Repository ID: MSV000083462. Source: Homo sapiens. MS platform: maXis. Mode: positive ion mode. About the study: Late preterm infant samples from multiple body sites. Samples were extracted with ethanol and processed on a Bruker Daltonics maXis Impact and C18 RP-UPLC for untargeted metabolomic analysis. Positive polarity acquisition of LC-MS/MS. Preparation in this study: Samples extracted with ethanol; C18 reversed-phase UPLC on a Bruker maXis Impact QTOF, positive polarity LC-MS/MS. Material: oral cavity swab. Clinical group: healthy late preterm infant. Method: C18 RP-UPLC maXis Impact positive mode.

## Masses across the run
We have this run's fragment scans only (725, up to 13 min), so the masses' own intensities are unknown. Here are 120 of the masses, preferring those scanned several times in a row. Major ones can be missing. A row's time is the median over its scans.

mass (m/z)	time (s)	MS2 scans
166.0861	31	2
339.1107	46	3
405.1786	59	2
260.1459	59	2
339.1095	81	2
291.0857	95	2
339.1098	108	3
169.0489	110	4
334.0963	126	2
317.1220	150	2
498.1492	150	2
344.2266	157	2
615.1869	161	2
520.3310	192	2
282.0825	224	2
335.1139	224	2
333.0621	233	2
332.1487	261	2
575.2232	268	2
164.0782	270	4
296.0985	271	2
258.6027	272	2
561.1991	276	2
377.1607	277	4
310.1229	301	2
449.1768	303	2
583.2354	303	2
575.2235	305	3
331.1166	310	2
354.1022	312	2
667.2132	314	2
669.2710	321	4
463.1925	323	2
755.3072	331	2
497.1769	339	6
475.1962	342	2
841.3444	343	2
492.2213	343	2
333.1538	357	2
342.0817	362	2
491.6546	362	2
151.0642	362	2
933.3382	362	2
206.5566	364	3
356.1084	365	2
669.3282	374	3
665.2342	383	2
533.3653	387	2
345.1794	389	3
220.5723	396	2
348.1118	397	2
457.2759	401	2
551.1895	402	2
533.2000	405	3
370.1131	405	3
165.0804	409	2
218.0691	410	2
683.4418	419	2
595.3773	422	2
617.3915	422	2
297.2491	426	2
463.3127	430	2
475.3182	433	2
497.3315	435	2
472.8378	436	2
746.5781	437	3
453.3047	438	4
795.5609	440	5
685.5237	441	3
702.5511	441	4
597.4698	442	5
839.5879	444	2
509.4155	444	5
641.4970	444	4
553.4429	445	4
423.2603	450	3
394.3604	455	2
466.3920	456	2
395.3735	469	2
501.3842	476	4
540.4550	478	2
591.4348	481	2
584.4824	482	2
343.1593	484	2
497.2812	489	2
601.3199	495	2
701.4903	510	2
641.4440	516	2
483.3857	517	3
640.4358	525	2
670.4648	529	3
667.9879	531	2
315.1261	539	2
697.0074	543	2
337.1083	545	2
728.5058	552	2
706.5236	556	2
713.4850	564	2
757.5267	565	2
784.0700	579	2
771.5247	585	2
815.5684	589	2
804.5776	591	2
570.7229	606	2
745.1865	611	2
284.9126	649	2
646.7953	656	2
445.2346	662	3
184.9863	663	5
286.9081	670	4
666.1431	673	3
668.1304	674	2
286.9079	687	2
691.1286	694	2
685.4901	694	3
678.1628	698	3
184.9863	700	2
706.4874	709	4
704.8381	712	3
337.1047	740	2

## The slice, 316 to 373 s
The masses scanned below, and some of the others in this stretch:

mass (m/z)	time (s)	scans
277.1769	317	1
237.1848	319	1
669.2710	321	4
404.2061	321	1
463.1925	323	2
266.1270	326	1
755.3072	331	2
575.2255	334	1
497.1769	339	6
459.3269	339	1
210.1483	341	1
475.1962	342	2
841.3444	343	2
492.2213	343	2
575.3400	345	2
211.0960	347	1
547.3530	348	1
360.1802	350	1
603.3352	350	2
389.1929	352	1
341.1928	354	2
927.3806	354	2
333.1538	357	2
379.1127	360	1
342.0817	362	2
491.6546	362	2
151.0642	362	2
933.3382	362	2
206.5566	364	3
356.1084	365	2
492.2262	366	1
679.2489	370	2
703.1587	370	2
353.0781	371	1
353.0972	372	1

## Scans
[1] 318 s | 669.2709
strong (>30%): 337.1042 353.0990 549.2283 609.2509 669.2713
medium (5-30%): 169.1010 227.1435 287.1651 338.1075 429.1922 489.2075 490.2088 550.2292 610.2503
Best ion formula, uncertain: C30H46NaO15+.
Peak formulas, by exact mass: 669.2713 = C30H46NaO15+ precursor; 489.2075 = C24H34NaO9+; 429.1922 = C17H33O12+; 287.1651 = C18H23O3+; 227.1435 = C16H19O+; 169.1010 = C13H13+

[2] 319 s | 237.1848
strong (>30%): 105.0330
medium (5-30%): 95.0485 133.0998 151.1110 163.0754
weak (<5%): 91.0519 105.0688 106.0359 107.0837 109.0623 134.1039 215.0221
Likely formula C15H24O2 ([M+H]+, ion C15H25O2+). A better scan would help confirm this.
Peak formulas, by exact mass: 151.1110 = C10H15O+; 133.0998 = C10H13+; 107.0837 = C8H11+; 105.0688 = C8H9+; 105.0330 = C7H5O+; 95.0485 = C6H7O+

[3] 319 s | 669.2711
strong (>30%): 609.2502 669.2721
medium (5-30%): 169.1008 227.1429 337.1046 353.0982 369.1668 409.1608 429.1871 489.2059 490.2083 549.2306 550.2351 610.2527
Likely formula C30H46O15 ([M+Na]+, ion C30H46NaO15+). A better scan would help confirm this.
Peak formulas, by exact mass: 669.2721 = C30H46NaO15+ precursor; 609.2502 = C28H42NaO13+; 489.2059 = C24H34NaO9+; 429.1871 = C22H30NaO7+; 369.1668 = C20H26NaO5+; 227.1429 = C16H19O+; 169.1008 = C13H13+

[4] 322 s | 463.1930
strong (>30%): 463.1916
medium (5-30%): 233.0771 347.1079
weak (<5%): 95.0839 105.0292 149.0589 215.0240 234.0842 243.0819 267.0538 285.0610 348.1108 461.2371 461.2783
Likely formula C22H32O9 ([M+Na]+, ion C22H32NaO9+).
Peak formulas, by exact mass: 463.1916 = C22H32NaO9+ precursor; 347.1079 = C16H20NaO7+; 285.0610 = C12H13O8+; 149.0589 = C9H9O2+; 105.0292 = C5H6NaO+

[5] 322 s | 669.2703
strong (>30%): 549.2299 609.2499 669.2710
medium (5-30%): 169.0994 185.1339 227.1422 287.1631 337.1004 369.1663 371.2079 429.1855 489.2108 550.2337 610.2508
Best ion formula, uncertain: C30H46NaO15+.
Peak formulas, by exact mass: 669.2710 = C30H46NaO15+ precursor; 609.2499 = C28H42NaO13+; 489.2108 = C24H34NaO9+; 429.1855 = C22H30NaO7+; 371.2079 = C19H31O7+; 369.1663 = C20H26NaO5+; 185.1339 = C14H17+

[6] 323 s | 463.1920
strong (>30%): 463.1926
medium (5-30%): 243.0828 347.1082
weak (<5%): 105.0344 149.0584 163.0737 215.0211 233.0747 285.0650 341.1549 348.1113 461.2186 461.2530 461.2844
Likely formula C22H32O9 ([M+Na]+, ion C22H32NaO9+).
Peak formulas, by exact mass: 463.1926 = C22H32NaO9+ precursor; 347.1082 = C16H20NaO7+; 105.0344 = C7H5O+

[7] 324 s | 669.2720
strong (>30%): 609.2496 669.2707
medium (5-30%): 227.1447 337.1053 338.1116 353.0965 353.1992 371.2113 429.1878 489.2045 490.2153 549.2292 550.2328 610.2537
Likely formula C30H46O15 ([M+Na]+, ion C30H46NaO15+).
Peak formulas, by exact mass: 669.2707 = C30H46NaO15+ precursor; 609.2496 = C28H42NaO13+; 489.2045 = C24H34NaO9+; 429.1878 = C22H30NaO7+; 227.1447 = C16H19O+

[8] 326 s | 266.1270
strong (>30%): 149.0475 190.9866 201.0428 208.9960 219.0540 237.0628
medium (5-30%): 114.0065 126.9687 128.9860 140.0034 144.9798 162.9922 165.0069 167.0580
Formula: undetermined. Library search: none.

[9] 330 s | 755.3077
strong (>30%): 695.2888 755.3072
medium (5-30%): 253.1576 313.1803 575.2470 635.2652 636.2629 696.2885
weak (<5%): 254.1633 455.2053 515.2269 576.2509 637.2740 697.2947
Best ion formula, uncertain: C34H52NaO17+.
Peak formulas, by exact mass: 755.3072 = C34H52NaO17+ precursor; 313.1803 = C20H25O3+

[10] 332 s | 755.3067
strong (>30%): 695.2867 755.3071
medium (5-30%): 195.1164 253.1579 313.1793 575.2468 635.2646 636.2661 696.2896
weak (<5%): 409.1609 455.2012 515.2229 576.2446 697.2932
Best ion formula, uncertain: C34H52NaO17+.
Peak formulas, by exact mass: 755.3071 = C34H52NaO17+ precursor; 695.2867 = C32H48NaO15+; 575.2468 = C28H40NaO11+; 455.2012 = C24H32NaO7+; 195.1164 = C15H15+

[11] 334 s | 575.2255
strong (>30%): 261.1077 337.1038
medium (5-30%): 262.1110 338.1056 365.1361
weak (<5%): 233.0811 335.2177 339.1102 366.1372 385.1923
Best ion formula, uncertain: C31H36NaO9+.
Peak formulas, by exact mass: 261.1077 = C13H18NaO4+

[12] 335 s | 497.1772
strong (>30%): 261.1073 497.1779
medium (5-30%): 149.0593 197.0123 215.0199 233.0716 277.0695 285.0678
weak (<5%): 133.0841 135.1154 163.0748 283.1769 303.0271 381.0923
Likely formula C25H30O9 ([M+Na]+, ion C25H30NaO9+). Class: Benzene and substituted derivatives. A better scan would help confirm this.
Peak formulas, by exact mass: 497.1779 = C25H30NaO9+ precursor; 381.0923 = C19H18NaO7+; 261.1073 = C13H18NaO4+; 215.0199 = C8H7O7+; 163.0748 = C10H11O2+; 149.0593 = C9H9O2+; 133.0841 = C6H13O3+

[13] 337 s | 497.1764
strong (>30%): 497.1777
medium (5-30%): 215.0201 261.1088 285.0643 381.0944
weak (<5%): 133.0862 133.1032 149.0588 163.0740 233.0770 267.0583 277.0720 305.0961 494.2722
Likely formula C25H30O9 ([M+Na]+, ion C25H30NaO9+). Class: Benzene and substituted derivatives. A better scan would help confirm this.
Peak formulas, by exact mass: 497.1777 = C25H30NaO9+ precursor; 381.0944 = C19H18NaO7+; 305.0961 = C14H18NaO6+; 277.0720 = C14H13O6+; 233.0770 = C11H14NaO4+; 215.0201 = C8H7O7+; 149.0588 = C9H9O2+; 133.0862 = C6H13O3+

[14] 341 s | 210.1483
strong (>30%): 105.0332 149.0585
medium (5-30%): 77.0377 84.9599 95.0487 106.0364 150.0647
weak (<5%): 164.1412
Best ion formula, uncertain: C12H20NO2+. A better scan would help confirm this.
Peak formulas, by exact mass: 164.1412 = C11H18N+; 105.0332 = C7H5O+; 95.0487 = C6H7O+; 77.0377 = C6H5+

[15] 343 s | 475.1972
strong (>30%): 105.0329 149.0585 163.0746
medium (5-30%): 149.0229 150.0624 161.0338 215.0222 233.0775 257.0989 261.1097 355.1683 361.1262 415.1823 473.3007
Elutes with scan 12, and the two masses fit one molecule, C25H30O9, as [M+Na]+ there and [M+H]+ here. That would make the ion C25H31O9+.
Peak formulas, by exact mass: 361.1262 = C19H21O7+; 261.1097 = C15H17O4+; 257.0989 = C12H17O6+; 233.0775 = C13H13O4+; 163.0746 = C10H11O2+; 149.0585 = C9H9O2+; 149.0229 = C8H5O3+; 105.0329 = C7H5O+

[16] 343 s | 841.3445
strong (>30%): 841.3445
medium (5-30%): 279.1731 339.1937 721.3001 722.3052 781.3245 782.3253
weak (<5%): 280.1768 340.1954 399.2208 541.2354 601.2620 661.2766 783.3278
Precursor loses C2H4O2 to 781.3245, C6H12O6 to 661.2766. Formula: undetermined. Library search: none.

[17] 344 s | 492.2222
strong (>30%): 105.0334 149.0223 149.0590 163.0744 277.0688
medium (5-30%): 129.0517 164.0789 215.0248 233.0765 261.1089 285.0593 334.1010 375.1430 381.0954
Appears at about the same time as scan 12, and together they fit one molecule, C25H30O9, as [M+Na]+ there and [M+NH4]+ here. The ion is then C25H34NO9+.
Peak formulas, by exact mass: 375.1430 = C20H23O7+; 285.0593 = C12H13O8+; 277.0688 = C14H13O6+; 261.1089 = C15H17O4+; 163.0744 = C10H11O2+; 149.0590 = C9H9O2+; 149.0223 = C8H5O3+; 105.0334 = C7H5O+

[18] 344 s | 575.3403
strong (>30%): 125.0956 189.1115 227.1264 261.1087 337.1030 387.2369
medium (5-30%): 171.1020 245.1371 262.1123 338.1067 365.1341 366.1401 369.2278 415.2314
Best ion formula, uncertain: C29H51O11+.
Peak formulas, by exact mass: 415.2314 = C21H35O8+; 387.2369 = C20H35O7+; 369.2278 = C20H33O6+; 261.1087 = C15H17O4+; 245.1371 = C12H21O5+; 227.1264 = C12H19O4+; 189.1115 = C9H17O4+; 171.1020 = C9H15O3+; 125.0956 = C8H13O+

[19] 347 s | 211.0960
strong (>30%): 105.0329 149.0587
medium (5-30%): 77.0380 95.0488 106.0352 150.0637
Likely 2-(2-Hydroxyethoxy)ethyl benzoate, O=C(OCCOCCO)c1ccccc1 (C11H14O4, [M+H]+). Class: Benzene and substituted derivatives.
Peak formulas, by exact mass: 149.0587 = C9H9O2+; 105.0329 = C7H5O+ benzoyl; 95.0488 = C6H7O+; 77.0380 = C6H5+ phenyl
Structure candidates for C11H14O4 [M+H]+, most likely first: 2-(2-Hydroxyethoxy)ethyl benzoate, O=C(OCCOCCO)c1ccccc1: 75%; other: 25%

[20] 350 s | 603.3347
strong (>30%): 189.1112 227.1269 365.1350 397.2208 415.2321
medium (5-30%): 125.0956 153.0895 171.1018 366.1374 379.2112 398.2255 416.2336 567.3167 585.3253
Best ion formula, uncertain: C30H51O12+. This ion alone may not settle the call.
Peak formulas, by exact mass: 585.3253 = C30H49O11+; 567.3167 = C30H47O10+; 415.2321 = C21H35O8+; 397.2208 = C21H33O7+; 379.2112 = C21H31O6+; 227.1269 = C12H19O4+; 189.1112 = C9H17O4+; 171.1018 = C9H15O3+; 153.0895 = C9H13O2+; 125.0956 = C8H13O+

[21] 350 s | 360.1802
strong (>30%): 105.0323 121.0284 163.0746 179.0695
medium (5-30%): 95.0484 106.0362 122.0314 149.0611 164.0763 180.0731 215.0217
[M+NH4]+ of C20H22O5; best candidate, uncertain: Di(propylene glycol) dibenzoate, CC(COCC(C)OC(=O)c1ccccc1)OC(=O)c1ccccc1. Class: Benzene and substituted derivatives.
Peak formulas, by exact mass: 179.0695 = C10H11O3+; 163.0746 = C10H11O2+; 121.0284 = C7H5O2+; 105.0323 = C7H5O+; 95.0484 = C6H7O+
Structure candidates for C20H22O5 [M+NH4]+, most likely first: Di(propylene glycol) dibenzoate, CC(COCC(C)OC(=O)c1ccccc1)OC(=O)c1ccccc1: 58%; 2-(2-benzoyloxypropoxy)propyl benzoate, CC(COC(=O)c1ccccc1)OCC(C)OC(=O)c1ccccc1: 14%; 2-(1-benzoyloxypropan-2-yloxy)propyl benzoate, CC(COC(=O)c1ccccc1)OC(C)COC(=O)c1ccccc1: 6%; 3-(3-benzoyloxypropoxy)propyl benzoate, O=C(OCCCOCCCOC(=O)c1ccccc1)c1ccccc1: 4%; other: 18%

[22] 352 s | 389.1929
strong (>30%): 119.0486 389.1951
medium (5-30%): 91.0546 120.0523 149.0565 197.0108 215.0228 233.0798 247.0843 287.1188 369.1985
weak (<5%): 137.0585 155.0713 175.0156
Formula: undetermined. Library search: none.

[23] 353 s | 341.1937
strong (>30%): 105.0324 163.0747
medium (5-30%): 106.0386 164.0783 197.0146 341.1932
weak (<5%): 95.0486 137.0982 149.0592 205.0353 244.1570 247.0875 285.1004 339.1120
Formula: undetermined. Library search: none.

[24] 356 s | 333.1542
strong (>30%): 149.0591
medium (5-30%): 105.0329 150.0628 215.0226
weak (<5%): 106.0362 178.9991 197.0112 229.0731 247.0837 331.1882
[M+NH4]+ of C18H18O5; best candidate, uncertain: Diethylene glycol dibenzoate, O=C(OCCOCCOC(=O)c1ccccc1)c1ccccc1. What was isolated is the M+1 isotope of that ion.

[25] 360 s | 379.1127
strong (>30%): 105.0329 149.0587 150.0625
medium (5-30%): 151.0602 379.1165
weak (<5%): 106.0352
Candidate ion formulas, none certain: C17H19N2O8+ 0.20. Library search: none.

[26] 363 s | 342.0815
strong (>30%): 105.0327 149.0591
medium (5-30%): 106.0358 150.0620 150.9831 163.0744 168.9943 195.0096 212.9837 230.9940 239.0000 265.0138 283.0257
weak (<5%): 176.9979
Likely calcium adduct ion: CaC17H19N2OCl+.

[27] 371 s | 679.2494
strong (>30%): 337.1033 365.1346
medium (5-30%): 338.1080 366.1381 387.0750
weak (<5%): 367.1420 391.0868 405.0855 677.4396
Likely formula C19H20O5 ([2M+Na]+, ion C38H40NaO10+). This ion alone may not settle the call.

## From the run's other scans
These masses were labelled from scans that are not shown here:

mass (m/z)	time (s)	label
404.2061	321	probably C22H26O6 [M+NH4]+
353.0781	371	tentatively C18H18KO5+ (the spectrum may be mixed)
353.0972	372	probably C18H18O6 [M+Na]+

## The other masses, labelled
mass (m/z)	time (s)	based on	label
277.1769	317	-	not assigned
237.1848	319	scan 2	probably C15H24O2 [M+H]+
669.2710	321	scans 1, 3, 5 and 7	probably C30H46O15 [M+Na]+
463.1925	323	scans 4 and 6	probably C22H32O9 [M+Na]+
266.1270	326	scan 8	not assigned
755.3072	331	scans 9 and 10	tentatively C34H52NaO17+
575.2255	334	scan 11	tentatively C31H36NaO9+
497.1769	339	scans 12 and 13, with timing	probably [M+Na]+ of the molecule that gives 475.1962 (C25H30O9)
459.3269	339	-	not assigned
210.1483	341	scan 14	tentatively C12H20NO2+
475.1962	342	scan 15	probably C25H30O9 [M+H]+
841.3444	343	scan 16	not assigned
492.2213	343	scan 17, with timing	probably [M+NH4]+ of the molecule that gives 475.1962 (C25H30O9)
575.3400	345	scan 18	tentatively C29H51O11+
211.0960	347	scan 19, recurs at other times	likely 2-(2-Hydroxyethoxy)ethyl benzoate, C11H14O4 [M+H]+, usually a lab contaminant (perhaps background, or a peak's tail)
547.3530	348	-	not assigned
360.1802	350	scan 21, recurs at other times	tentatively Di(propylene glycol) dibenzoate, C20H22O5 [M+NH4]+, usually a lab contaminant (perhaps background, or a peak's tail)
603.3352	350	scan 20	tentatively C30H51O12+
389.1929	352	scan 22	not assigned
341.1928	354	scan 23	not assigned
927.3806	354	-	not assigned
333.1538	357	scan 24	perhaps an isotope peak of C18H22NO5+
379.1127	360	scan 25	not assigned
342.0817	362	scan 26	probably a calcium adduct ion
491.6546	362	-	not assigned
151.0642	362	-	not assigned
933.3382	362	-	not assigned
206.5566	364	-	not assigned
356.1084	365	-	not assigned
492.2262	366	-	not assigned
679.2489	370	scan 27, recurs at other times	probably C19H20O5 [2M+Na]+ (perhaps background, or a peak's tail)
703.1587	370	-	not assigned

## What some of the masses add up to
- At 342 s, 3 masses probably come from one molecule, C25H30O9: 475.1962 [M+H]+, 497.1769 [M+Na]+ and 492.2213 [M+NH4]+.